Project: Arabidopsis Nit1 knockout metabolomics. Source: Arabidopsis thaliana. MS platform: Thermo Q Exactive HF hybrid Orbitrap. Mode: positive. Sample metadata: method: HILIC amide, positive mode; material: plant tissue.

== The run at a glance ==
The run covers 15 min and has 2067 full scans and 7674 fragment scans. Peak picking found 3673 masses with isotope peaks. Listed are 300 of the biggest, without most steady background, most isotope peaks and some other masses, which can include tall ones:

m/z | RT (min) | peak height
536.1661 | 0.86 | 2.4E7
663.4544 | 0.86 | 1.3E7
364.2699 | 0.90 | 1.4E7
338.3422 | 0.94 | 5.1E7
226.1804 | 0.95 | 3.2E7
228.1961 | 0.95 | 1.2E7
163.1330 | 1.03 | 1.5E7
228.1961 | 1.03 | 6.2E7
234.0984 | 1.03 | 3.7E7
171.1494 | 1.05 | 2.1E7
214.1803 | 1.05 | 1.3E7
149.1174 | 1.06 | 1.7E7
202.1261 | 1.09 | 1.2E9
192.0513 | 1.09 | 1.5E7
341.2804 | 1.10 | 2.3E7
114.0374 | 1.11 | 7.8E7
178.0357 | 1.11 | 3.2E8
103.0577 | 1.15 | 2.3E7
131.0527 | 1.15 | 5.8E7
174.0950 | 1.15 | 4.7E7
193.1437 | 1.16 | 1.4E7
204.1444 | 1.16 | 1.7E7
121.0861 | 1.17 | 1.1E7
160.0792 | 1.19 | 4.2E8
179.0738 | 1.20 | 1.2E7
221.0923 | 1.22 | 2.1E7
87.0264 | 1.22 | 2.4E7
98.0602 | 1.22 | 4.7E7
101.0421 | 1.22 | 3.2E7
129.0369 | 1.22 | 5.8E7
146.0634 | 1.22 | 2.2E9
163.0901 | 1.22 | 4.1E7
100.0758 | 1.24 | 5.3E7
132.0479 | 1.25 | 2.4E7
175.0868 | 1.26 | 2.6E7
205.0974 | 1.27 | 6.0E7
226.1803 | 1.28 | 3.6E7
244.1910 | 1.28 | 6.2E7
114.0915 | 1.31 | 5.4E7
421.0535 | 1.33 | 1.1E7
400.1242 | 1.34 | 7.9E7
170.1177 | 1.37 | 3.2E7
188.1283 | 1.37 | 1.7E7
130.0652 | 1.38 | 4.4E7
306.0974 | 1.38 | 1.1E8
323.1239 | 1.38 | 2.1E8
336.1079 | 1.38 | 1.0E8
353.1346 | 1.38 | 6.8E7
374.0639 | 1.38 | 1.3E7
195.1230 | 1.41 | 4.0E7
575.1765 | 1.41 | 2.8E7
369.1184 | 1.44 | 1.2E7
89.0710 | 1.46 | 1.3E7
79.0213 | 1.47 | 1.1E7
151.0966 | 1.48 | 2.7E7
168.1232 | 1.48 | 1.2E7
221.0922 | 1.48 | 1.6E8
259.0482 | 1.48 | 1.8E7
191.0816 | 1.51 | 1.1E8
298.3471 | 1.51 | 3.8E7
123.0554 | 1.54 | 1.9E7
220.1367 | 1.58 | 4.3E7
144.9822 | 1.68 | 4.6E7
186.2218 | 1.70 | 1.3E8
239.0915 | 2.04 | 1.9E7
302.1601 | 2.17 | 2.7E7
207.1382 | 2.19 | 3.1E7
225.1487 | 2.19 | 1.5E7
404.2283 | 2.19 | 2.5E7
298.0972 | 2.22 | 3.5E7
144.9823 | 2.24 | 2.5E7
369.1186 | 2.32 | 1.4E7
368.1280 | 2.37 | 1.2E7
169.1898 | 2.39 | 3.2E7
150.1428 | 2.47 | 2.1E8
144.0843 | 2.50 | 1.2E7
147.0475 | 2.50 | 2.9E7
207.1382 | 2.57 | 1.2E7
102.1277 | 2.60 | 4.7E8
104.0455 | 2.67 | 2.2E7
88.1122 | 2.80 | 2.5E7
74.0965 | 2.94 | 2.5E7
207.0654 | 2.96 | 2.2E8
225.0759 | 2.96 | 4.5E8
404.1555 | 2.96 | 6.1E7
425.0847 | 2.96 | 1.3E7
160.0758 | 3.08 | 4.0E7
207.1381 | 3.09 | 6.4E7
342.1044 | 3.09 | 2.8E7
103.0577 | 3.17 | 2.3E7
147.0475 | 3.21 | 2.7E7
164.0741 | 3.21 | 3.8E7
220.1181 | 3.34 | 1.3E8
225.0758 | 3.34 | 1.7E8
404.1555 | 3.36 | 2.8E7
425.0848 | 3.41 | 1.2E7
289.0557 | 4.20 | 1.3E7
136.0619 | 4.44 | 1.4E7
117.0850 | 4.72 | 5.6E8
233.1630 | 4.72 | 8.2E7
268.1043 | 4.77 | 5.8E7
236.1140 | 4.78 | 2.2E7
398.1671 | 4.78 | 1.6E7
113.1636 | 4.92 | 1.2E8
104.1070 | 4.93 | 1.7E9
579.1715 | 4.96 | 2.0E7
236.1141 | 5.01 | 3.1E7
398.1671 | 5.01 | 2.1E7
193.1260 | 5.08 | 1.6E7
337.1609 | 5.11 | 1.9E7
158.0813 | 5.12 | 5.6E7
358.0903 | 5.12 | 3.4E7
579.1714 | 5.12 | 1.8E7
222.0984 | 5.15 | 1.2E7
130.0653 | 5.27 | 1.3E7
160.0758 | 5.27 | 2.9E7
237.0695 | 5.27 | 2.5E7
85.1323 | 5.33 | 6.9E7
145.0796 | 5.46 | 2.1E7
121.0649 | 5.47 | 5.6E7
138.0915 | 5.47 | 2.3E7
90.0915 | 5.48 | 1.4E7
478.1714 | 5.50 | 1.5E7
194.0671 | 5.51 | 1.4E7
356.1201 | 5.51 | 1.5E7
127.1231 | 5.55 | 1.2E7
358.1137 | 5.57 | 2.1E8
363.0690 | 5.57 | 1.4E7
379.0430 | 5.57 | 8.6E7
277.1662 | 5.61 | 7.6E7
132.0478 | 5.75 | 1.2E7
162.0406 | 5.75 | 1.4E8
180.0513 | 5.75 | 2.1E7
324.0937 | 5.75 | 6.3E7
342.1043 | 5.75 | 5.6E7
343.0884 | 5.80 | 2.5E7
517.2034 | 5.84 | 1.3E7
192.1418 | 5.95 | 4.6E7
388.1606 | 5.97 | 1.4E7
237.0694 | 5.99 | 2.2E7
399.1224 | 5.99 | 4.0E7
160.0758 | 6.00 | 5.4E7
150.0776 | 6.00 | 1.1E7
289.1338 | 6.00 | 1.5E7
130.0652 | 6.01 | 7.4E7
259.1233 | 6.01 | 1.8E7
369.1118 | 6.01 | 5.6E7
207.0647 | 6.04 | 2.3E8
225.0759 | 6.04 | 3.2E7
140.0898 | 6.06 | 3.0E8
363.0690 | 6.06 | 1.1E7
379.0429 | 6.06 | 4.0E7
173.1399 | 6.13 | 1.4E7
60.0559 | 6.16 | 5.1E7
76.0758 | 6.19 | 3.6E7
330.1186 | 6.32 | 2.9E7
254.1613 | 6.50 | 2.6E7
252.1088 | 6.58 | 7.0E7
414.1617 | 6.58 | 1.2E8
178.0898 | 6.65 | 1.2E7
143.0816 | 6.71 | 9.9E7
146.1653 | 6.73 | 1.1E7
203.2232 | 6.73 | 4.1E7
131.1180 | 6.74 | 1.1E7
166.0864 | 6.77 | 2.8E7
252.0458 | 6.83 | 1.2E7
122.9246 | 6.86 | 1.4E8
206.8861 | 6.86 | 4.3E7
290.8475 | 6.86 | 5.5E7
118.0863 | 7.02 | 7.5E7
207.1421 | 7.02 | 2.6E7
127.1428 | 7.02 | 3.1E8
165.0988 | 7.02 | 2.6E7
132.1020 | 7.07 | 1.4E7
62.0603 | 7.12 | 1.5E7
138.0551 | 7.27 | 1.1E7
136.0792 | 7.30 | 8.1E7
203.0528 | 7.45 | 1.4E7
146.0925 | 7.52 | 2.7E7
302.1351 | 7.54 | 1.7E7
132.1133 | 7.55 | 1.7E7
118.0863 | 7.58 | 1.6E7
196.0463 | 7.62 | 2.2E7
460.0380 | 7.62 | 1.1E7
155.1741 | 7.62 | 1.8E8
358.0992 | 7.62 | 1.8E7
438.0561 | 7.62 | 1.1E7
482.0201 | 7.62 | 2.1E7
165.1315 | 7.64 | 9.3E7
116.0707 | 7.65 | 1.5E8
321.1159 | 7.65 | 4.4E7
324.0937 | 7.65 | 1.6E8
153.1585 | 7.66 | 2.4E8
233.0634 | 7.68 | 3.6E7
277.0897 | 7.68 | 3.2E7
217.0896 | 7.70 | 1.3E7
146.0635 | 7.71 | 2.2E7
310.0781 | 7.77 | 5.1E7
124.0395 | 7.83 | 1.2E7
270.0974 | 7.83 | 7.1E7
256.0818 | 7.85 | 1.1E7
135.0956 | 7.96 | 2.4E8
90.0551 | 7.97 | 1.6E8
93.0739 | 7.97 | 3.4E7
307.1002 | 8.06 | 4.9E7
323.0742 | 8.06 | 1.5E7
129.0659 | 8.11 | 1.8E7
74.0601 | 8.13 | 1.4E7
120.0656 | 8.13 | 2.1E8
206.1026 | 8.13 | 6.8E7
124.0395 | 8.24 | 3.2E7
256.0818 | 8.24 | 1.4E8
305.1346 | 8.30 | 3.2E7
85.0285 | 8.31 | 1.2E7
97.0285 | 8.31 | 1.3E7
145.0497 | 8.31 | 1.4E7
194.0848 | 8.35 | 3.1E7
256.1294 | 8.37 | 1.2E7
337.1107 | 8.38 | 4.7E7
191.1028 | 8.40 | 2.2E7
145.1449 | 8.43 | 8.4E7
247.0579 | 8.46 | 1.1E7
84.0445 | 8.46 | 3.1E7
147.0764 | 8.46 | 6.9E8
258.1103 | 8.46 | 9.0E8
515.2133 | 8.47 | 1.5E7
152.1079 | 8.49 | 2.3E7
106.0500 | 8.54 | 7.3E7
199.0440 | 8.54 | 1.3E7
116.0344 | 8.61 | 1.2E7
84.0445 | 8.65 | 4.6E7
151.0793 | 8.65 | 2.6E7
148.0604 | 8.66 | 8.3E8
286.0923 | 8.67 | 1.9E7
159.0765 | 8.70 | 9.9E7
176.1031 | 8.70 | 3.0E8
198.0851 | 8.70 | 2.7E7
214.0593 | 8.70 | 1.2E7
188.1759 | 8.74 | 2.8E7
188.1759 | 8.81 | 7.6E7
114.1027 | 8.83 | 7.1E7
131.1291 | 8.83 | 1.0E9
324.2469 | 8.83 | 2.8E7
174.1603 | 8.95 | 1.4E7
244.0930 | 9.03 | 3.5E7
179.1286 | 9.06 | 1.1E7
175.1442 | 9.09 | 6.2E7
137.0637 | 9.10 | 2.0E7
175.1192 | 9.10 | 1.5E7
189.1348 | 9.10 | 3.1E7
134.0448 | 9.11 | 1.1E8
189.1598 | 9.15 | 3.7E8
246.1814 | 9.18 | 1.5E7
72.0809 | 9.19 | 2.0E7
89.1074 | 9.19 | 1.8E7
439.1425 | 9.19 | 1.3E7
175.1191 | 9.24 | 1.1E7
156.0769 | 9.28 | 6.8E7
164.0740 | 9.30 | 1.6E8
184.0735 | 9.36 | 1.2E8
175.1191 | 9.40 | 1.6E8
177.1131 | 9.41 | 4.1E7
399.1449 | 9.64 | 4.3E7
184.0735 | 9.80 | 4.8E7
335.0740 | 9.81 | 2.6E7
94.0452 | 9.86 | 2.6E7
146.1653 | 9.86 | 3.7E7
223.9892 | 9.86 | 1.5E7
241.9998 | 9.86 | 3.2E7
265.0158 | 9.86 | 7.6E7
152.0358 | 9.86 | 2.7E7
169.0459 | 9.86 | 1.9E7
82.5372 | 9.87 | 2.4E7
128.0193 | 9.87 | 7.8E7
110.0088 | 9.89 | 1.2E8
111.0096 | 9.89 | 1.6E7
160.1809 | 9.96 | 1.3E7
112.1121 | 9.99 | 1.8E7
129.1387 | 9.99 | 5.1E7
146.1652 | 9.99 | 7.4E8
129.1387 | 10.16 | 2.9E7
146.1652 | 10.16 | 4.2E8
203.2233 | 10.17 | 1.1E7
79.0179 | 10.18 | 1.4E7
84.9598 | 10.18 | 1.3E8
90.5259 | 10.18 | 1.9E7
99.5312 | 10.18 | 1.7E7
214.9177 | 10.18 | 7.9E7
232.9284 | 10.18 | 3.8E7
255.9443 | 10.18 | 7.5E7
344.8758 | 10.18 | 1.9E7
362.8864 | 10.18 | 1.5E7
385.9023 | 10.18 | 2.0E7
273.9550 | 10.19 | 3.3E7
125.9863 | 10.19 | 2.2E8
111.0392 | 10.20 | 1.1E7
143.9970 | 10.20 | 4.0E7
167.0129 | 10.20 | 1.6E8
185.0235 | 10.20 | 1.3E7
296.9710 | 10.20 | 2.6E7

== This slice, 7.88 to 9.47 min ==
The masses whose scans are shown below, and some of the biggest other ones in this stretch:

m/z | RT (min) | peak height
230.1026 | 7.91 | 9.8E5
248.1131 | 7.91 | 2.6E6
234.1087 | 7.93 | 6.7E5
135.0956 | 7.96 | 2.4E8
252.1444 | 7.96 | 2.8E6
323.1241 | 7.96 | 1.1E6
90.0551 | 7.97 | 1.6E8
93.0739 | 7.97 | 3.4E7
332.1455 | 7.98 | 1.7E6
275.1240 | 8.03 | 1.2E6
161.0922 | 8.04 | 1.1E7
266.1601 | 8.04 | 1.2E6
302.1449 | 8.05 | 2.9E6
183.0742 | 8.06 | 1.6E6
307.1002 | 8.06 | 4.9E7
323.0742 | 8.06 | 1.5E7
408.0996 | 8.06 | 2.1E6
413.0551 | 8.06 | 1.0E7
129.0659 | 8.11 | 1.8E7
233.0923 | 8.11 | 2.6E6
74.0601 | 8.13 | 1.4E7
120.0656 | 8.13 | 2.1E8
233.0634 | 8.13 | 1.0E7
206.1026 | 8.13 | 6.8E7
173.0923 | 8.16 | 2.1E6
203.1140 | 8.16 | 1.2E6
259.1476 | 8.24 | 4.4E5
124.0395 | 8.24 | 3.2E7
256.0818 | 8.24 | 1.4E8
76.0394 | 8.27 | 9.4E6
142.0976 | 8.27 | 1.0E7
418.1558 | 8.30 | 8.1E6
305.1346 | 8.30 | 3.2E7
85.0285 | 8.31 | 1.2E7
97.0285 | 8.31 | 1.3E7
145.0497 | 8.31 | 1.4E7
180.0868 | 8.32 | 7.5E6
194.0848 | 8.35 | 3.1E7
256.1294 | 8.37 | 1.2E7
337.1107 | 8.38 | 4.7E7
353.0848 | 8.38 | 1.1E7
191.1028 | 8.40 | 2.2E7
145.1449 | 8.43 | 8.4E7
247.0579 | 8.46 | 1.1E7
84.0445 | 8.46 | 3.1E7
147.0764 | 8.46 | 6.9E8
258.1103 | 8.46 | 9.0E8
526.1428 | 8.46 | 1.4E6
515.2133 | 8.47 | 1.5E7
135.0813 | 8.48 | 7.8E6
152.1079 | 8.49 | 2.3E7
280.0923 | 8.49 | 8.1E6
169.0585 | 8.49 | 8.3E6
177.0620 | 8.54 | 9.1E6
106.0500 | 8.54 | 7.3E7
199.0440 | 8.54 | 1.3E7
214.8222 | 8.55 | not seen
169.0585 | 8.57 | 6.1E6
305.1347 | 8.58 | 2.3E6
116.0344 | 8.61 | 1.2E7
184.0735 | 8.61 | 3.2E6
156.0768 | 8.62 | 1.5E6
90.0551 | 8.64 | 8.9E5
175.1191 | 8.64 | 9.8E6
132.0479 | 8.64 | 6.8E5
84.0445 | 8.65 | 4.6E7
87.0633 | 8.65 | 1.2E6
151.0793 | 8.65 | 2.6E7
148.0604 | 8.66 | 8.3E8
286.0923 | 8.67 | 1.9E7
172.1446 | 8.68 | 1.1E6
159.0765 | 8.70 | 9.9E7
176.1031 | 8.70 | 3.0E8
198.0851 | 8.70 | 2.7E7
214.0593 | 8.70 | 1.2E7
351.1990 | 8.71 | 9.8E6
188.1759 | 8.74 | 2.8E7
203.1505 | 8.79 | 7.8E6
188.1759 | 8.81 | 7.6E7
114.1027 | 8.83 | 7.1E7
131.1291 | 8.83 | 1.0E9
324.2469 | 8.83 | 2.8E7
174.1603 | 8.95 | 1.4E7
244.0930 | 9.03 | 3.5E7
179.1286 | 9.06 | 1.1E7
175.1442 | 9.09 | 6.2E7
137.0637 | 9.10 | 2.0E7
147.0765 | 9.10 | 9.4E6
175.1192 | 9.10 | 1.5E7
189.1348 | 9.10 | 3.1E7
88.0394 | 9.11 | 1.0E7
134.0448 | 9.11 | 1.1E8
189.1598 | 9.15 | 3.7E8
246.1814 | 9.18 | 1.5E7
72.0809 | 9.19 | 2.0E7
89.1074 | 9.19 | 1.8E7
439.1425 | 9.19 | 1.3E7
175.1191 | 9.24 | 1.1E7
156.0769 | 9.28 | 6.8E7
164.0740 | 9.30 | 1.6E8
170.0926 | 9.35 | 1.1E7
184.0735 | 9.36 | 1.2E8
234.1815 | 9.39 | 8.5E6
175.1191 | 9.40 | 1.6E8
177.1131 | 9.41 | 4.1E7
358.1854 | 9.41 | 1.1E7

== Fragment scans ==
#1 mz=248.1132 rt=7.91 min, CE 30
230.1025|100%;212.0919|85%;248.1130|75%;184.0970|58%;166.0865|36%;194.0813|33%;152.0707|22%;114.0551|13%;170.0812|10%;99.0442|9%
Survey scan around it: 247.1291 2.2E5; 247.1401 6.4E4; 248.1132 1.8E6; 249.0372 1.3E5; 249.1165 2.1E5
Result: Likely formula C10H17NO6 ([M+H]+, ion C10H18NO6+). (p = 0.96).
Fragment ions:
- 99.0442 C5H7O2+
- 114.0551 C5H8NO2+
- 152.0707 C8H10NO2+
- 166.0865 C9H12NO2+
- 170.0812 C8H12NO3+ loss of C2H6O3
- 184.0970 C9H14NO3+ loss of CH2O2 + H2O
- 194.0813 C10H12NO3+ loss of 3 H2O
- 212.0919 C10H14NO4+ loss of 2 H2O
- 230.1025 C10H16NO5+ loss of H2O
- 248.1130 C10H18NO6+ (precursor)

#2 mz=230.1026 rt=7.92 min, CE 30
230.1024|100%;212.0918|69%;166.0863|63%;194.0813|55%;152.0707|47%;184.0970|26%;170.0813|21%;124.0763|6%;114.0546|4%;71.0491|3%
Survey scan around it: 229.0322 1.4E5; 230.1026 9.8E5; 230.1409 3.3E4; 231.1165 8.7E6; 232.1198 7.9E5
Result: Comes out with scan 1, and the two masses fit one molecule, C10H17NO6, as [M+H]+ there and [M+H-H2O]+ here. The ion is then C10H16NO5+.
Fragment ions:
- 71.0491 C4H7O+
- 114.0546 C5H8NO2+
- 124.0763 C7H10NO+
- 152.0707 C8H10NO2+ loss of C2H6O3
- 166.0863 C9H12NO2+ loss of CH2O2 + H2O
- 170.0813 C8H12NO3+ loss of C2H4O2
- 184.0970 C9H14NO3+ loss of CH2O2
- 194.0813 C10H12NO3+ loss of 2 H2O
- 212.0918 C10H14NO4+ loss of H2O
- 230.1024 C10H16NO5+ (precursor)

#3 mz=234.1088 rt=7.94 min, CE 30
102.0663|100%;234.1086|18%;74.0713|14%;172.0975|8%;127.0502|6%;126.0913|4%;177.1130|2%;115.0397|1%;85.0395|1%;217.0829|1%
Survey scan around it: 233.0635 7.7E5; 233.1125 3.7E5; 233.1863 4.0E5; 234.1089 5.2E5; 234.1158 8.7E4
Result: Likely formula C8H15N3O5 ([M+H]+, ion C8H16N3O5+). (p = 0.92).
Fragment ions:
- 102.0663 C3H8N3O+
- 127.0502 C5H7N2O2+
- 234.1086 C8H16N3O5+ (precursor)

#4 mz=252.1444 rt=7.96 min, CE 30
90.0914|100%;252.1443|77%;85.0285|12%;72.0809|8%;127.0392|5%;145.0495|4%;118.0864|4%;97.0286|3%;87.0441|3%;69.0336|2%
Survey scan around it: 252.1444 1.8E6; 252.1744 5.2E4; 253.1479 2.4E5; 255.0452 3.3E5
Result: Ion formula C10H22NO6+; adduct and structure open. (p = 1.00).
Fragment ions:
- 72.0809 C4H10N+
- 85.0285 C4H5O2+
- 90.0914 C4H12NO+
- 127.0392 C6H7O3+
- 252.1443 C10H22NO6+ (precursor)

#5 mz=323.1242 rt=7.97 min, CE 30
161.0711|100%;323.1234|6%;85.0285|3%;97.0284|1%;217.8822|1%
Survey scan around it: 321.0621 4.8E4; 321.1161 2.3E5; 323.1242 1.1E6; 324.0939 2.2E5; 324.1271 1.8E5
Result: Ion formula C15H19N2O6+; adduct and structure open. (p = 0.98).
Fragment ions:
- 161.0711 C9H9N2O+
- 323.1234 C15H19N2O6+ (precursor)

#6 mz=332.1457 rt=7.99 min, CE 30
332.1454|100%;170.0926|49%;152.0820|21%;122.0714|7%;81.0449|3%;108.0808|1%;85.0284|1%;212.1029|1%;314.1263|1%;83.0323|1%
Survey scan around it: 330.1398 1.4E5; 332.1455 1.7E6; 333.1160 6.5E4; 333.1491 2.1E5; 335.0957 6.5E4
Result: Likely formula C13H21N3O7 ([M+H]+, ion C13H22N3O7+). (p = 0.76).
Fragment ions:
- 81.0449 C4H5N2+
- 122.0714 C6H8N3+
- 152.0820 C7H10N3O+
- 170.0926 C7H12N3O2+
- 332.1454 C13H22N3O7+ (precursor)

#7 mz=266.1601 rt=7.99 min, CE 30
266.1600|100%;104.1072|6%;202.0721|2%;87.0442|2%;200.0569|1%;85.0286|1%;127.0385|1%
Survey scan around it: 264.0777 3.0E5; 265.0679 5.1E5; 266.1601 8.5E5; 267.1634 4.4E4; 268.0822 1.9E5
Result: Likely formula C11H24NO6 ([M]+, ion C11H24NO6+). (p = 0.91).
Fragment ions:
- 85.0286 C4H5O2+
- 87.0442 C4H7O2+
- 104.1072 C5H14NO+
- 127.0385 C6H7O3+
- 266.1600 C11H24NO6+ (precursor)
Candidates for C11H24NO6 [M]+, with the chance of each:
- C[N+](C)(C)CCOC1OC(CO)C(O)C(O)C1O: 0.43
- C[N+](C)(C)CCOCC1OC(O)C(O)C(O)C1O: 0.30
- none of these: 0.27

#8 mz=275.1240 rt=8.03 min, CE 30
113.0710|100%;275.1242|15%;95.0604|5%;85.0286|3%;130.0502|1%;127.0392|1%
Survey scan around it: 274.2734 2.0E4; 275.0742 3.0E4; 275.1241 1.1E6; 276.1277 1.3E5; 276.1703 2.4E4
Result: Likely formula C11H18N2O6 ([M+H]+, ion C11H19N2O6+). (p = 0.97).
Fragment ions:
- 95.0604 C5H7N2+
- 113.0710 C5H9N2O+
- 275.1242 C11H19N2O6+ (precursor)
Candidates for C11H18N2O6 [M+H]+, with the chance of each:
- OCC1OC(OCCc2cnc[nH]2)C(O)C(O)C1O (in silico): 0.20
- none of these: 0.80

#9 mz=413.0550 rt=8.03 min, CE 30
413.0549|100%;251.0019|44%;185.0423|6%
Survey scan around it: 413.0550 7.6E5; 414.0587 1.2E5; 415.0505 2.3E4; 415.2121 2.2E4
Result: [M+Na]+ of C12H22O10S2; best candidate, uncertain: OCC1OC(SSC2OC(CO)C(O)C(O)C2O)C(O)C(O)C1O. (p = 0.51).
Fragment ions:
- 251.0019 C6H12NaO5S2+
- 413.0549 C12H22NaO10S2+ (precursor)
Candidates for C12H22O10S2 [M+Na]+, with the chance of each:
- OCC1OC(SSC2OC(CO)C(O)C(O)C2O)C(O)C(O)C1O: 0.51
- OCC(O)C1OC(SSC2OC(C(O)CO)C(O)C2O)C(O)C1O: 0.09
- none of these: 0.40

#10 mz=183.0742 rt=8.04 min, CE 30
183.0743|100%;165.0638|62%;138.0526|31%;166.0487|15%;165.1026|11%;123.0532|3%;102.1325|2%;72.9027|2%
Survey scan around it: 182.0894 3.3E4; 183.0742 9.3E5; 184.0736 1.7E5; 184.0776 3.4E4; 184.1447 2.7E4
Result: Likely formula C6H12N2O3 ([M+Na]+, ion C6H12N2NaO3+). (p = 0.99).
Fragment ions:
- 123.0532 C4H8N2NaO+ loss of C2H4O2
- 138.0526 C5H9NNaO2+ loss of CH3NO
- 165.0638 C6H10N2NaO2+ loss of H2O
- 183.0743 C6H12N2NaO3+ (precursor)
Candidates for C6H12N2O3 [M+Na]+, with the chance of each:
- 4-Acetamido-2-aminobutanoic acid, CC(=O)NCCC(N)C(=O)O: 0.18
- Homoglutamine, NC(=O)CCCC(N)C(=O)O: 0.08
- none of these: 0.74

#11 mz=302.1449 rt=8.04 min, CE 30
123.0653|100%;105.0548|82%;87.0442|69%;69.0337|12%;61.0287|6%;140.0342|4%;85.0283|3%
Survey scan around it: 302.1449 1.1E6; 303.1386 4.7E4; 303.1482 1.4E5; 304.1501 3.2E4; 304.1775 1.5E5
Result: Ion formula C10H24NO9+; adduct and structure open. (p = 1.00).
Fragment ions:
- 61.0287 C2H5O2+
- 69.0337 C4H5O+
- 87.0442 C4H7O2+
- 105.0548 C4H9O3+
- 123.0653 C4H11O4+

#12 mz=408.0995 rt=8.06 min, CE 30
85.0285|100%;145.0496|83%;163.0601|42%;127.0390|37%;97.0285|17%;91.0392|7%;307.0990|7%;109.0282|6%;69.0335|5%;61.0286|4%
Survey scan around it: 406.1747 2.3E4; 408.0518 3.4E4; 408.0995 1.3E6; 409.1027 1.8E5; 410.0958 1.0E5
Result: Appears at about the same time as scan 9, and together they fit one molecule, C12H22O10S2, as [M+Na]+ there and [M+NH4]+ here. So this ion is probably C12H26NO10S2+.
Fragment ions:
- 61.0286 C2H5O2+
- 69.0335 C4H5O+
- 85.0285 C4H5O2+
- 91.0392 C3H7O3+
- 97.0285 C5H5O2+
- 109.0282 C6H5O2+
- 127.0390 C6H7O3+
- 145.0496 C6H9O4+
Candidates for C12H22O10S2 [M+NH4]+, with the chance of each:
- OCC1OC(SSC2OC(CO)C(O)C(O)C2O)C(O)C(O)C1O: 0.34
- OCC1OC(OC2C(CO)OC(SS)C(O)C2O)C(O)C(O)C1O (in silico): 0.04
- OCC1OC(OC2C(SS)OC(CO)C(O)C2O)C(O)C(O)C1O (in silico): 0.03
- none of these: 0.59

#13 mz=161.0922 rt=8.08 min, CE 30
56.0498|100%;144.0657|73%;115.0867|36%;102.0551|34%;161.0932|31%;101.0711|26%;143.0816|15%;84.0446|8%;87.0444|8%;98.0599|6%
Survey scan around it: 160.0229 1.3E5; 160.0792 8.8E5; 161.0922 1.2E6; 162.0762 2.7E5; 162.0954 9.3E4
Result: Elutes with scan 10, and together they fit one molecule, C6H12N2O3, as [M+Na]+ there and [M+H]+ here. [M+H]+ of C6H12N2O3; best candidate, uncertain: 4-Acetamido-2-aminobutanoic acid, CC(=O)NCCC(N)C(=O)O. (p = 0.64).
Fragment ions:
- 56.0498 C3H6N+
- 84.0446 C4H6NO+ loss of C2H7NO2
- 87.0444 C4H7O2+ loss of C2H6N2O
- 98.0599 C5H8NO+ loss of CH5NO2
- 101.0711 C4H9N2O+ loss of C2H4O2
- 102.0551 C4H8NO2+ loss of C2H5NO
- 115.0867 C5H11N2O+ loss of CH2O2
- 143.0816 C6H11N2O2+ loss of H2O
- 144.0657 C6H10NO3+ loss of NH3
- 161.0932 C6H13N2O3+ (precursor)
Candidates for C6H12N2O3 [M+H]+, with the chance of each:
- 4-Acetamido-2-aminobutanoic acid, CC(=O)NCCC(N)C(=O)O: 0.64
- 2-acetamido-4-aminobutanoic acid, CC(=O)NC(CCN)C(=O)O: 0.08
- none of these: 0.28

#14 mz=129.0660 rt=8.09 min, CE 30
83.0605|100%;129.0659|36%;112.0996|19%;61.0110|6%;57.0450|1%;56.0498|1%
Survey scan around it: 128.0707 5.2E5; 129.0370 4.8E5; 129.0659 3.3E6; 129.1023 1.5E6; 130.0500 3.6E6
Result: Likely formula C5H8N2O2 ([M+H]+, ion C5H9N2O2+). (p = 0.96).
Fragment ions:
- 83.0605 C4H7N2+ loss of CH2O2
- 129.0659 C5H9N2O2+ (precursor)
Candidates for C5H8N2O2 [M+H]+, with the chance of each:
- 3-methyl-4,5-dihydro-1H-pyrazole-5-carboxylic acid, CC1=NNC(C(=O)O)C1: 0.10
- 2-Amino-4-cyanobutanoic acid, N#CCCC(N)C(=O)O: 0.06
- 2-methyl-4,5-dihydro-1H-imidazole-5-carboxylic acid, CC1=NCC(C(=O)O)N1: 0.05
- 1,4,5,6-tetrahydropyridazine-6-carboxylic acid, O=C(O)C1CCC=NN1: 0.04
- none of these: 0.75

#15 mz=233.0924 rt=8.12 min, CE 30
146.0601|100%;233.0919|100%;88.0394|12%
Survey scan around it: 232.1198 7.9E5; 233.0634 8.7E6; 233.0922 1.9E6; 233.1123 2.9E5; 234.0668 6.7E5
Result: Ion formula C12H13N2O3+; adduct and structure open. (p = 0.98).
Fragment ions:
- 88.0394 C3H6NO2+
- 146.0601 C9H8NO+ loss of C3H5NO2
- 233.0919 C12H13N2O3+ (precursor)
Candidates for C12H12N2O3 [M+H]+, with the chance of each:
- 2-amino-3-(4-oxoquinolin-1-yl)propanoic acid, NC(Cn1ccc(=O)c2ccccc21)C(=O)O: 0.18
- 2-amino-3-quinolin-2-yloxypropanoic acid, NC(COc1ccc2ccccc2n1)C(=O)O: 0.03
- none of these: 0.79

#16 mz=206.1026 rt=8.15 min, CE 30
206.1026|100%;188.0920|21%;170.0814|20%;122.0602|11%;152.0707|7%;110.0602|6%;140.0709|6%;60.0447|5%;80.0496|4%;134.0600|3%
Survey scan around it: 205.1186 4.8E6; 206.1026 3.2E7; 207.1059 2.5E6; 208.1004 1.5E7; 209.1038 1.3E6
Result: Likely formula C8H15NO5 ([M+H]+, ion C8H16NO5+). (p = 0.86).
Fragment ions:
- 60.0447 C2H6NO+
- 80.0496 C5H6N+
- 110.0602 C6H8NO+
- 122.0602 C7H8NO+
- 134.0600 C8H8NO+
- 140.0709 C7H10NO2+
- 152.0707 C8H10NO2+ loss of 3 H2O
- 170.0814 C8H12NO3+ loss of 2 H2O
- 188.0920 C8H14NO4+ loss of H2O
- 206.1026 C8H16NO5+ (precursor)
Candidates for C8H15NO5 [M+H]+, with the chance of each:
- Casuarine, OCC1C(O)C(O)C2C(O)C(O)CN12: 0.27
- uniflorine A, OC1CN2CC(O)C(O)C2C(O)C1O: 0.06
- O=CC1C(O)C(O)C(O)CN1CCO: 0.04
- none of these: 0.63

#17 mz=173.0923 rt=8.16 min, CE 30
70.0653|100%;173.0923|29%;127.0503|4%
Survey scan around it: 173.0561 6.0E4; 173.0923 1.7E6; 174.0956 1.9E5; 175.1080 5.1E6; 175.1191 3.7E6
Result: [M+H]+ of C7H12N2O3; a weak lead is H-pro-gly-oh, O=C(O)CNC(=O)C1CCCN1 or something close to it. (p = 0.61).
Fragment ions:
- 70.0653 C4H8N+
- 127.0503 C5H7N2O2+ loss of C2H6O
- 173.0923 C7H13N2O3+ (precursor)

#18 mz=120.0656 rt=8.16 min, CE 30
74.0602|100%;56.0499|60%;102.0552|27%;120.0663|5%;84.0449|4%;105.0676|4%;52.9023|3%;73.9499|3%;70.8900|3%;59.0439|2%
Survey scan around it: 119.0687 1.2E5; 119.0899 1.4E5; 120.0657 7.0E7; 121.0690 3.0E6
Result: Ion formula C4H10NO3+; adduct and structure open. (p = 1.00). Class: Carboxylic acids and derivatives.
Fragment ions:
- 56.0499 C3H6N+ loss of CH2O2 + H2O
- 74.0602 C3H8NO+ loss of CH2O2
- 102.0552 C4H8NO2+ loss of H2O
- 120.0663 C4H10NO3+ (precursor)

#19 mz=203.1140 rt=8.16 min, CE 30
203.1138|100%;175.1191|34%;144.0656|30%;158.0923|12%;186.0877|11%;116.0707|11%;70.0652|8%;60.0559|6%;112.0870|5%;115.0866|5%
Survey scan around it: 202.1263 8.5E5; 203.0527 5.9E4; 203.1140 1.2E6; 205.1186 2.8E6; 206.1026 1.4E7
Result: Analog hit: C4:0 N-Acyl Arginine | CCCC(=O)NC(CCCN=C(N)N)C(=O)O | [M+H]+ | delta -42.0470 | -C3H6. Ion C7H15N4O3+, neutral C7H14N4O3. The formula is firmer than the structure.
Fragment ions:
- 70.0652 C4H8N+
- 112.0870 C5H10N3+ loss of C2H5NO3
- 115.0866 C5H11N2O+ loss of C2H4N2O2
- 116.0707 C5H10NO2+ loss of C2H5N3O
- 144.0656 C6H10NO3+ loss of CH5N3
- 158.0923 C6H12N3O2+ loss of CH3NO
- 175.1191 C6H15N4O2+ loss of CO
- 186.0877 C7H12N3O3+ loss of NH3
- 203.1138 C7H15N4O3+ (precursor)

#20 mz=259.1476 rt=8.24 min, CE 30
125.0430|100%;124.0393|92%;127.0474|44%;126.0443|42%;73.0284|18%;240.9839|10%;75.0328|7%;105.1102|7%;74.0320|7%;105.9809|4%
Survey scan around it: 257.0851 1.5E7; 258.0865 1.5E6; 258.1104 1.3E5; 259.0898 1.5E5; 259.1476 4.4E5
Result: Fragments with one fitting formula: 73.0284 C3H5O2+. No confident formula. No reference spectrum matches.

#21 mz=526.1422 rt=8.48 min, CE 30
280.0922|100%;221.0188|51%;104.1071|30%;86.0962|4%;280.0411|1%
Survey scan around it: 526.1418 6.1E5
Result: Fragments with one fitting formula: 104.1071 C5H14NO+. No confident formula. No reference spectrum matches.

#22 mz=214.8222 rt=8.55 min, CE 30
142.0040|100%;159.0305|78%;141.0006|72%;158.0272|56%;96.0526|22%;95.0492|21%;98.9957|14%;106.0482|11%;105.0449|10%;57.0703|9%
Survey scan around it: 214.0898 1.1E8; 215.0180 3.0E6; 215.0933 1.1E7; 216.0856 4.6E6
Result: No confident formula. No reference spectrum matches.

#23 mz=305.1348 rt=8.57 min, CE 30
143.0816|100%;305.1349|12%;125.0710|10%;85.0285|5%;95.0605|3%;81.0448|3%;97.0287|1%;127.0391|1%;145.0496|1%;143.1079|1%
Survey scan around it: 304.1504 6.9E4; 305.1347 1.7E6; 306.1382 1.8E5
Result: Likely formula C12H20N2O7 ([M+H]+, ion C12H21N2O7+). (p = 0.99).
Fragment ions:
- 85.0285 C4H5O2+
- 125.0710 C6H9N2O+
- 143.0816 C6H11N2O2+
- 305.1349 C12H21N2O7+ (precursor)

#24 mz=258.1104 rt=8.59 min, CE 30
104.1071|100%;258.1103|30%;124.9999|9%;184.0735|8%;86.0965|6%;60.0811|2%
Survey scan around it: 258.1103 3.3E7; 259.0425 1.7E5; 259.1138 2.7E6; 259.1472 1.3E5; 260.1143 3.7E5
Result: Putatively Glycero-3-phosphocholine (C8H21NO6P, [M]+): O(CC(O)CO)P(=O)(O)OCC[N+](C)(C)C.
Fragment ions:
- 60.0811 C3H10N+
- 86.0965 C5H12N+
- 104.1071 C5H14NO+
- 124.9999 C2H6O4P+
- 184.0735 C5H15NO4P+ loss of C3H6O2
- 258.1103 C8H21NO6P+ (precursor)

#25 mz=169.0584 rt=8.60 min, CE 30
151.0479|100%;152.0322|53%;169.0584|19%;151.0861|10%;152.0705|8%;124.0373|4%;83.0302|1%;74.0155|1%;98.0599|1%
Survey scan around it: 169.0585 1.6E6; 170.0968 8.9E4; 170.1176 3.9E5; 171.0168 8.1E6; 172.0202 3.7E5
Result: [M+Na]+ of C5H10N2O3: Glutamine, NC(=O)CCC(N)C(=O)O. (p = 0.93).
Fragment ions:
- 124.0373 C4H7NNaO2+ loss of CH3NO
- 151.0479 C5H8N2NaO2+ loss of H2O
- 152.0322 C5H7NNaO3+ loss of NH3
- 169.0584 C5H10N2NaO3+ (precursor)
Candidates for C5H10N2O3 [M+Na]+, with the chance of each:
- Glutamine, NC(=O)CCC(N)C(=O)O: 0.93
- none of these: 0.07

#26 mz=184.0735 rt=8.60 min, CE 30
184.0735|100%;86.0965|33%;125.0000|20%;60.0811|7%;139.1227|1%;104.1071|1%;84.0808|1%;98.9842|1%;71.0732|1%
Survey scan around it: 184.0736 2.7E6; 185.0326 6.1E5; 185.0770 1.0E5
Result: Ion formula C5H15NO4P+; adduct and structure open. (p = 1.00).
Fragment ions:
- 60.0811 C3H10N+
- 86.0965 C5H12N+ loss of H3PO4
- 125.0000 C2H6O4P+ loss of C3H9N
- 184.0735 C5H15NO4P+ (precursor)

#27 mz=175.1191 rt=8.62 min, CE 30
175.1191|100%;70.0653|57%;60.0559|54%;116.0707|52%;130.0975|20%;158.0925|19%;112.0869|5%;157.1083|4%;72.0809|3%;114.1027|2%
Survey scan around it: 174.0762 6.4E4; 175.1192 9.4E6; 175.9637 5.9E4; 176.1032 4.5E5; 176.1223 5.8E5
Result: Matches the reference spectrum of Arginine. Formula C6H14N4O2, ion [M+H]+, structure NC(N)=NCCCC(N)C(=O)O.
Fragment ions:
- 70.0653 C4H8N+
- 72.0809 C4H10N+
- 112.0869 C5H10N3+ loss of CH5NO2
- 114.1027 C5H12N3+ loss of CH3NO2
- 116.0707 C5H10NO2+ (*CCCC(N)C(=O)O)
- 130.0975 C5H12N3O+ loss of CH3NO
- 157.1083 C6H13N4O+ loss of H2O
- 158.0925 C6H12N3O2+ loss of NH3
- 175.1191 C6H15N4O2+ (precursor)

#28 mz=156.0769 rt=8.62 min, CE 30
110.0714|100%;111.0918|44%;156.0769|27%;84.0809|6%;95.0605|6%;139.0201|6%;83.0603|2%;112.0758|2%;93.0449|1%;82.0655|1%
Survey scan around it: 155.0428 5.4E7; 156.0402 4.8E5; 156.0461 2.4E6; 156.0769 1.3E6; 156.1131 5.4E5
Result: [M+H]+ of C6H9N3O2; probably histidine, NC(Cc1c[nH]cn1)C(=O)O or a near isomer. (p = 0.83) The spectrum may be mixed.
Fragment ions:
- 84.0809 C5H10N+ loss of CN2O2
- 95.0605 C5H7N2+ loss of CH3NO2
- 110.0714 C5H8N3+ loss of CH2O2
- 156.0769 C6H10N3O2+ (precursor)
Candidates for C6H9N3O2 [M+H]+, with the chance of each:
- histidine, NC(Cc1c[nH]cn1)C(=O)O: 0.44
- none of these: 0.56

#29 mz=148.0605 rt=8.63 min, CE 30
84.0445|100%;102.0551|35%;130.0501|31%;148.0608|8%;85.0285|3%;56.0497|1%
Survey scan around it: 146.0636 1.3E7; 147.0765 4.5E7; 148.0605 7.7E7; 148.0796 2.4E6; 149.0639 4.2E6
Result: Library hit: glutamic acid; C5H9NO4; [M+H]+; NC(CCC(=O)O)C(=O)O.
Fragment ions:
- 56.0497 C3H6N+ loss of C2H4O4
- 84.0445 C4H6NO+ loss of CH2O2 + H2O
- 85.0285 C4H5O2+ loss of CH5NO2
- 102.0551 C4H8NO2+ loss of CH2O2
- 130.0501 C5H8NO3+ loss of H2O
- 148.0608 C5H10NO4+ (precursor)

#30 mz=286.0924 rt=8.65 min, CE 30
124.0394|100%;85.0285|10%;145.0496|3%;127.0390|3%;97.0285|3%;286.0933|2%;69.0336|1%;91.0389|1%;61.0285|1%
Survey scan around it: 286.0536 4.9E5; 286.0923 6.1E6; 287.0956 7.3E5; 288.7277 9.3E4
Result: Ion formula C12H16NO7+; adduct and structure open. (p = 1.00).
Fragment ions:
- 85.0285 C4H5O2+
- 124.0394 C6H6NO2+
- 286.0933 C12H16NO7+ (precursor)
Candidates for C12H16NO7 [M]+, with the chance of each:
- N-Glucosylnicotinate, O=C(O)c1ccc[n+](C2OC(CO)C(O)C(O)C2O)c1: 0.41
- none of these: 0.59

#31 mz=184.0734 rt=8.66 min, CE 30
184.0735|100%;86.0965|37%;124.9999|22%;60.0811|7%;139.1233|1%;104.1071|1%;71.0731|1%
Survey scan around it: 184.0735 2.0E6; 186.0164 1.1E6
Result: Ion formula C5H15NO4P+; adduct and structure open. (p = 1.00).
Fragment ions:
- 60.0811 C3H10N+
- 86.0965 C5H12N+ loss of H3PO4
- 124.9999 C2H6O4P+ loss of C3H9N
- 184.0735 C5H15NO4P+ (precursor)

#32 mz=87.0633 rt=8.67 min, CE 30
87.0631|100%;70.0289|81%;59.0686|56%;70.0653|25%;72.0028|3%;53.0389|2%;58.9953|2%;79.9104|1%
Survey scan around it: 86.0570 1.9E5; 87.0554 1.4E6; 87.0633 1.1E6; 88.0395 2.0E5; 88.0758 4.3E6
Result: Precursor loses CO to 59.0686. No confident formula. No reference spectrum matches. The spectrum may be mixed.

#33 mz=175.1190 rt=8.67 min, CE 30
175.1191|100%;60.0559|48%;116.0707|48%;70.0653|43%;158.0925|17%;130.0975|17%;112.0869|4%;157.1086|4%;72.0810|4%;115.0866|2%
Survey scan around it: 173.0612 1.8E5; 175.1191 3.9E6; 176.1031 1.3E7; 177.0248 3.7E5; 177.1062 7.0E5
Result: [M+H]+, C6H14N4O2, NC(N)=NCCCC(N)C(=O)O, Arginine [level 2].
Fragment ions:
- 70.0653 C4H8N+
- 72.0810 C4H10N+
- 112.0869 C5H10N3+ loss of CH5NO2
- 115.0866 C5H11N2O+ loss of CH4N2O
- 116.0707 C5H10NO2+ (*CCCC(N)C(=O)O)
- 130.0975 C5H12N3O+ loss of CH3NO
- 157.1086 C6H13N4O+ loss of H2O
- 158.0925 C6H12N3O2+ loss of NH3
- 175.1191 C6H15N4O2+ (precursor)

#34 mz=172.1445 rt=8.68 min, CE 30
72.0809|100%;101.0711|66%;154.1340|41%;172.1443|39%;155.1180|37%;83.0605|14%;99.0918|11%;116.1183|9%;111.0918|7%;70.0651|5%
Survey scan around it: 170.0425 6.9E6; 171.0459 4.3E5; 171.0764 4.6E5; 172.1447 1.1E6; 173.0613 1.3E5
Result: Ion formula C8H18N3O+; adduct and structure open. (p = 0.99).
Fragment ions:
- 70.0651 C4H8N+
- 72.0809 C4H10N+
- 83.0605 C4H7N2+ loss of C4H11NO
- 99.0918 C5H11N2+ loss of C3H7NO
- 101.0711 C4H9N2O+ loss of C4H9N
- 111.0918 C6H11N2+ loss of C2H7NO
- 116.1183 C5H14N3+ loss of C3H4O
- 154.1340 C8H16N3+ loss of H2O
- 155.1180 C8H15N2O+ loss of NH3
- 172.1443 C8H18N3O+ (precursor)

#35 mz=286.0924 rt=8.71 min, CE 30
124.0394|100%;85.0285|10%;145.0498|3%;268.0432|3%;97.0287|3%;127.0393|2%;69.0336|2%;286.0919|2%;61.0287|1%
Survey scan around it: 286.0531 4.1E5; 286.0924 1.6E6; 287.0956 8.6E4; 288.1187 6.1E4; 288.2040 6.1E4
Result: Ion formula C12H16NO7+; adduct and structure open. (p = 1.00).
Fragment ions:
- 85.0285 C4H5O2+
- 124.0394 C6H6NO2+
- 286.0919 C12H16NO7+ (precursor)
Candidates for C12H16NO7 [M]+, with the chance of each:
- N-Glucosylnicotinate, O=C(O)c1ccc[n+](C2OC(CO)C(O)C(O)C2O)c1: 0.41
- none of these: 0.59

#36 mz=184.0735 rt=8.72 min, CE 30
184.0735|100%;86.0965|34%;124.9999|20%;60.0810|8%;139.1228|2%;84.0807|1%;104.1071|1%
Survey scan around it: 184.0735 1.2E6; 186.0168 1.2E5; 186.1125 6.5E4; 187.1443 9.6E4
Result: Ion formula C5H15NO4P+; adduct and structure open. (p = 1.00).
Fragment ions:
- 60.0810 C3H10N+
- 86.0965 C5H12N+ loss of H3PO4
- 124.9999 C2H6O4P+ loss of C3H9N
- 184.0735 C5H15NO4P+ (precursor)

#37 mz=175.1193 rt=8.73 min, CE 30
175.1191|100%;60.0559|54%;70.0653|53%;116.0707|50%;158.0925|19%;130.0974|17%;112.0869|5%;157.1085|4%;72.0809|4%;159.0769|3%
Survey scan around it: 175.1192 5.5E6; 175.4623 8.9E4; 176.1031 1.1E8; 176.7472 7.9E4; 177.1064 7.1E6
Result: [M+H]+ of Arginine (C6H14N4O2); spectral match. NC(CCCN=C(N)N)C(=O)O.
Fragment ions:
- 70.0653 C4H8N+
- 72.0809 C4H10N+
- 112.0869 C5H10N3+ loss of CH5NO2
- 116.0707 C5H10NO2+ (*CCCC(N)C(=O)O)
- 130.0974 C5H12N3O+ loss of CH3NO
- 157.1085 C6H13N4O+ loss of H2O
- 158.0925 C6H12N3O2+ loss of NH3
- 175.1191 C6H15N4O2+ (precursor)

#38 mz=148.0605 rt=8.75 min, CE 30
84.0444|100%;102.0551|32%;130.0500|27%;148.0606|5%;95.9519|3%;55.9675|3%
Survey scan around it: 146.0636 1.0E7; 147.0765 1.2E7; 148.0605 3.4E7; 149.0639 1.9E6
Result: [M+H]+ of C5H9NO4: glutamic acid, NC(CCC(=O)O)C(=O)O. (p = 0.93). Class: Carboxylic acids and derivatives.
Fragment ions:
- 84.0444 C4H6NO+ loss of CH2O2 + H2O
- 102.0551 C4H8NO2+ loss of CH2O2
- 130.0500 C5H8NO3+ loss of H2O
- 148.0606 C5H10NO4+ (precursor)
Candidates for C5H9NO4 [M+H]+, with the chance of each:
- glutamic acid, NC(CCC(=O)O)C(=O)O: 0.93
- none of these: 0.07

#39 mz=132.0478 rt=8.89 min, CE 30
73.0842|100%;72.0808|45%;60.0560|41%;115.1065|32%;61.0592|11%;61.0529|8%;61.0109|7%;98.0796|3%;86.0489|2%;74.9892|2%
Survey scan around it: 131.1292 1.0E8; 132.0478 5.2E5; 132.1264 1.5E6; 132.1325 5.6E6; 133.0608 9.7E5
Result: Tentative composition C5H10NOS+. Much of the strong signal is not assigned to this ion. The spectrum may be mixed.

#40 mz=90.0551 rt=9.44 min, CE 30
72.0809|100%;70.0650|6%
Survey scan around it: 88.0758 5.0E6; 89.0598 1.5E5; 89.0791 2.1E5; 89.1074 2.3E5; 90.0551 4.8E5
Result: Ion formula C3H8NO2+; adduct and structure open. Much of the strong signal is not assigned to this ion.

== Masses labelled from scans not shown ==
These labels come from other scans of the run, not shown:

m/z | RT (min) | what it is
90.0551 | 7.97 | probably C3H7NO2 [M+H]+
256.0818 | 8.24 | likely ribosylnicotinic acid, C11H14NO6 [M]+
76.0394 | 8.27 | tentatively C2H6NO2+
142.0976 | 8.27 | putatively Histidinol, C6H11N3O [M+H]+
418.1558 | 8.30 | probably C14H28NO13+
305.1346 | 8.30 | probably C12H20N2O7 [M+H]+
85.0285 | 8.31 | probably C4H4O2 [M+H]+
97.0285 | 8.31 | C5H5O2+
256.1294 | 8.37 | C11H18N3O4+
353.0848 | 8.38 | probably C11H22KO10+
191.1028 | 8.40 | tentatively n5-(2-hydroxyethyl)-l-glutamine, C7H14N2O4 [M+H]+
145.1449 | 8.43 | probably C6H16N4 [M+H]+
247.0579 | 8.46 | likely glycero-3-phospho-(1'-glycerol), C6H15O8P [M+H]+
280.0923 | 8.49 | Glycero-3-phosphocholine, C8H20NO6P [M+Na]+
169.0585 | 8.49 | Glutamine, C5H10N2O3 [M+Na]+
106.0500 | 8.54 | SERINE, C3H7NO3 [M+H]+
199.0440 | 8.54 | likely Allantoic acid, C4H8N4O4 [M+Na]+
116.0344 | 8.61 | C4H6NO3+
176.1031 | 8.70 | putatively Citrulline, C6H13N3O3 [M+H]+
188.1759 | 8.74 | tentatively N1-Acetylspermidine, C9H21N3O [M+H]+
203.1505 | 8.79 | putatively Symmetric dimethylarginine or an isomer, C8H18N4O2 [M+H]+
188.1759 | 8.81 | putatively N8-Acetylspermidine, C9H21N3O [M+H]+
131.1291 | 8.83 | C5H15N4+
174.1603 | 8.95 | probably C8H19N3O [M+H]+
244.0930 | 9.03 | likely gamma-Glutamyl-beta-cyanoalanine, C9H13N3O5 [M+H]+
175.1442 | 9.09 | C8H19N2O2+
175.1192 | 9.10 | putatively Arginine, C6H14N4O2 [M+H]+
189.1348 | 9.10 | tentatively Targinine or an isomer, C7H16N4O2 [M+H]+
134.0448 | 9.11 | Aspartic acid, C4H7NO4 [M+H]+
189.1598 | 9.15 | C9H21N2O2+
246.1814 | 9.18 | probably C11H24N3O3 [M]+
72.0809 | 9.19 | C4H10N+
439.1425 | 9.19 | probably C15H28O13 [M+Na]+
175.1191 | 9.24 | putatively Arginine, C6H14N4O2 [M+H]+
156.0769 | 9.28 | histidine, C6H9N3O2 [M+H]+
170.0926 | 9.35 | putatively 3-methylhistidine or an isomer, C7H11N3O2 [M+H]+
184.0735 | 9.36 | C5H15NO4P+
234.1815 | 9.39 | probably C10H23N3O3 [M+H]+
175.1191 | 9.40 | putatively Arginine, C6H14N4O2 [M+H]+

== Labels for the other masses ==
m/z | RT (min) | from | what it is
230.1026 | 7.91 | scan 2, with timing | probably [M+H-H2O]+ of the molecule that gives 248.1131 (C10H17NO6)
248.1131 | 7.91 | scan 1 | probably C10H17NO6 [M+H]+
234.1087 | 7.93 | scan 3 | probably C8H15N3O5 [M+H]+
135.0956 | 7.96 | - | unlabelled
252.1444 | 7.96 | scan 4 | C10H22NO6+
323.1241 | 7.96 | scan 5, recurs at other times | C15H19N2O6+ (perhaps background, or a peak's tail)
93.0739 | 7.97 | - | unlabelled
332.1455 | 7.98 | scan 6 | probably C13H21N3O7 [M+H]+
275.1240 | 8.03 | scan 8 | probably C11H18N2O6 [M+H]+
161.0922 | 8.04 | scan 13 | tentatively 4-Acetamido-2-aminobutanoic acid, C6H12N2O3 [M+H]+
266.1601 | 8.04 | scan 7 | probably C11H24NO6 [M]+
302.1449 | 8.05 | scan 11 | C10H24NO9+, which with 307.1002 and 323.0742 fits [M+NH4]+ of C10H20O9
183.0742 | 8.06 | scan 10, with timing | probably [M+Na]+ of the molecule that gives 161.0922 (tentatively 4-Acetamido-2-aminobutanoic acid)
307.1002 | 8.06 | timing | probably [M+Na]+ of the molecule that gives 302.1449 (C10H20O9)
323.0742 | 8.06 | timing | probably [M+K]+ of the molecule that gives 302.1449 (C10H20O9)
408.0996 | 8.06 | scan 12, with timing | probably [M+NH4]+ of the molecule that gives 413.0551 (tentatively OCC1OC(SSC2OC(CO)C(O)C(O)C2O)C(O)C(O)C1O)
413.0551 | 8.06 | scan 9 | tentatively OCC1OC(SSC2OC(CO)C(O)C(O)C2O)C(O)C(O)C1O, C12H22O10S2 [M+Na]+
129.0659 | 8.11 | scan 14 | probably C5H8N2O2 [M+H]+
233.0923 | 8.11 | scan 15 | C12H13N2O3+
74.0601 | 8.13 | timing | probably an in-source fragment of the molecule that gives 120.0656 (C4H10NO3+)
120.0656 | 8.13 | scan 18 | C4H10NO3+
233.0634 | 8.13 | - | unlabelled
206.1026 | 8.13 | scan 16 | probably C8H15NO5 [M+H]+
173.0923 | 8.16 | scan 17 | tentatively H-pro-gly-oh or an isomer, C7H12N2O3 [M+H]+
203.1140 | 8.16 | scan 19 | probably C7H14N4O3 [M+H]+
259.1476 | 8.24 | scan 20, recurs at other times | unlabelled (perhaps background, or a peak's tail)
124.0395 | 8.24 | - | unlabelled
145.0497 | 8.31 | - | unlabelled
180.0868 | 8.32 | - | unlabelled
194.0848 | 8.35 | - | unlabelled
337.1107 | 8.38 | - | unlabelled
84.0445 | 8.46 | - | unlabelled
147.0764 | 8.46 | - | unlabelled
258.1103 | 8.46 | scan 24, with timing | putatively Glycero-3-phosphocholine, C8H21NO6P [M]+, though it may just be [M+H]+ of the molecule that gives 280.0923 (Glycero-3-phosphocholine)
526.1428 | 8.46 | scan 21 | unlabelled
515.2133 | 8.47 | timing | probably [2M+H]+ of the molecule that gives 280.0923 (Glycero-3-phosphocholine)
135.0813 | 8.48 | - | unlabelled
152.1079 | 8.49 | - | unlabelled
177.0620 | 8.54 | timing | probably [M+H]+ of the molecule that gives 199.0440 (likely Allantoic acid)
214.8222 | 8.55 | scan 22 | unlabelled
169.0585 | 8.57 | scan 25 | Glutamine, C5H10N2O3 [M+Na]+
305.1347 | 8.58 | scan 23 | probably C12H20N2O7 [M+H]+
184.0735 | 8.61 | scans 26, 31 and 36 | C5H15NO4P+
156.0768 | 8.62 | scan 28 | likely histidine or an isomer, C6H9N3O2 [M+H]+ (the spectrum may be mixed)
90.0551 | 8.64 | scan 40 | probably C3H8NO2+ (the spectrum may be mixed)
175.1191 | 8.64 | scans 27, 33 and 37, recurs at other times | putatively Arginine, C6H14N4O2 [M+H]+ (perhaps background, or a peak's tail)
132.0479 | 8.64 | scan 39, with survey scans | probably an isotope peak of 130.0500, and not the ion that its scan alone suggests
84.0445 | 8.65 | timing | probably an in-source fragment of the molecule that gives 148.0604 (putatively glutamic acid)
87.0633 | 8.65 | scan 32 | unlabelled
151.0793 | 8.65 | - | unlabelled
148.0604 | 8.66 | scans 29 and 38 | putatively glutamic acid, C5H9NO4 [M+H]+
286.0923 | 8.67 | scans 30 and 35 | C12H16NO7+
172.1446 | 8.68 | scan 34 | C8H18N3O+
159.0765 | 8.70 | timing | probably [M+H-NH3]+ of the molecule that gives 176.1031 (putatively Citrulline)
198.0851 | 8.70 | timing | probably [M+Na]+ of the molecule that gives 176.1031 (putatively Citrulline)
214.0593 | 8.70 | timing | probably [M+K]+ of the molecule that gives 176.1031 (putatively Citrulline)
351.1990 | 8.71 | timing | probably [2M+H]+ of the molecule that gives 176.1031 (putatively Citrulline)
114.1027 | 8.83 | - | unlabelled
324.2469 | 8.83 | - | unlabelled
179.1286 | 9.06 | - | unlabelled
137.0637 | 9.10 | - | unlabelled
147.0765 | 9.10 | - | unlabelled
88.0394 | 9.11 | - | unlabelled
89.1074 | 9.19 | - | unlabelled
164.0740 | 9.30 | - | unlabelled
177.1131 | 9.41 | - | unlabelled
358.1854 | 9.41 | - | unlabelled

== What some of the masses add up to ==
- At 7.91 min, 2 masses probably come from one molecule, C10H17NO6: 248.1131 [M+H]+ and 230.1026 [M+H-H2O]+.
- At 8.04 min, 2 masses probably come from one molecule, tentatively 4-Acetamido-2-aminobutanoic acid (C6H12N2O3): 161.0922 [M+H]+ and 183.0742 [M+Na]+.
- At 8.05 min, 3 masses probably come from one molecule, C10H20O9: 302.1449 [M+NH4]+, 307.1002 [M+Na]+ and 323.0742 [M+K]+.
- At 8.06 min, 2 masses probably come from one molecule, tentatively OCC1OC(SSC2OC(CO)C(O)C(O)C2O)C(O)C(O)C1O (C12H22O10S2): 413.0551 [M+Na]+ and 408.0996 [M+NH4]+.
- At 8.49 min, 2 masses probably come from one molecule, Glycero-3-phosphocholine (C8H20NO6P): 280.0923 [M+Na]+ and 515.2133 [2M+H]+.
- At 8.54 min, 2 masses probably come from one molecule, likely Allantoic acid (C4H8N4O4): 199.0440 [M+Na]+ and 177.0620 [M+H]+.
- At 8.66 min, 2 masses probably come from one molecule, putatively glutamic acid (C5H9NO4): 148.0604 [M+H]+ and 84.0445 fragment.
- At 8.70 min, 5 masses probably come from one molecule, putatively Citrulline (C6H13N3O3): 176.1031 [M+H]+, 198.0851 [M+Na]+, 214.0593 [M+K]+, 351.1990 [2M+H]+ and 159.0765 [M+H-NH3]+.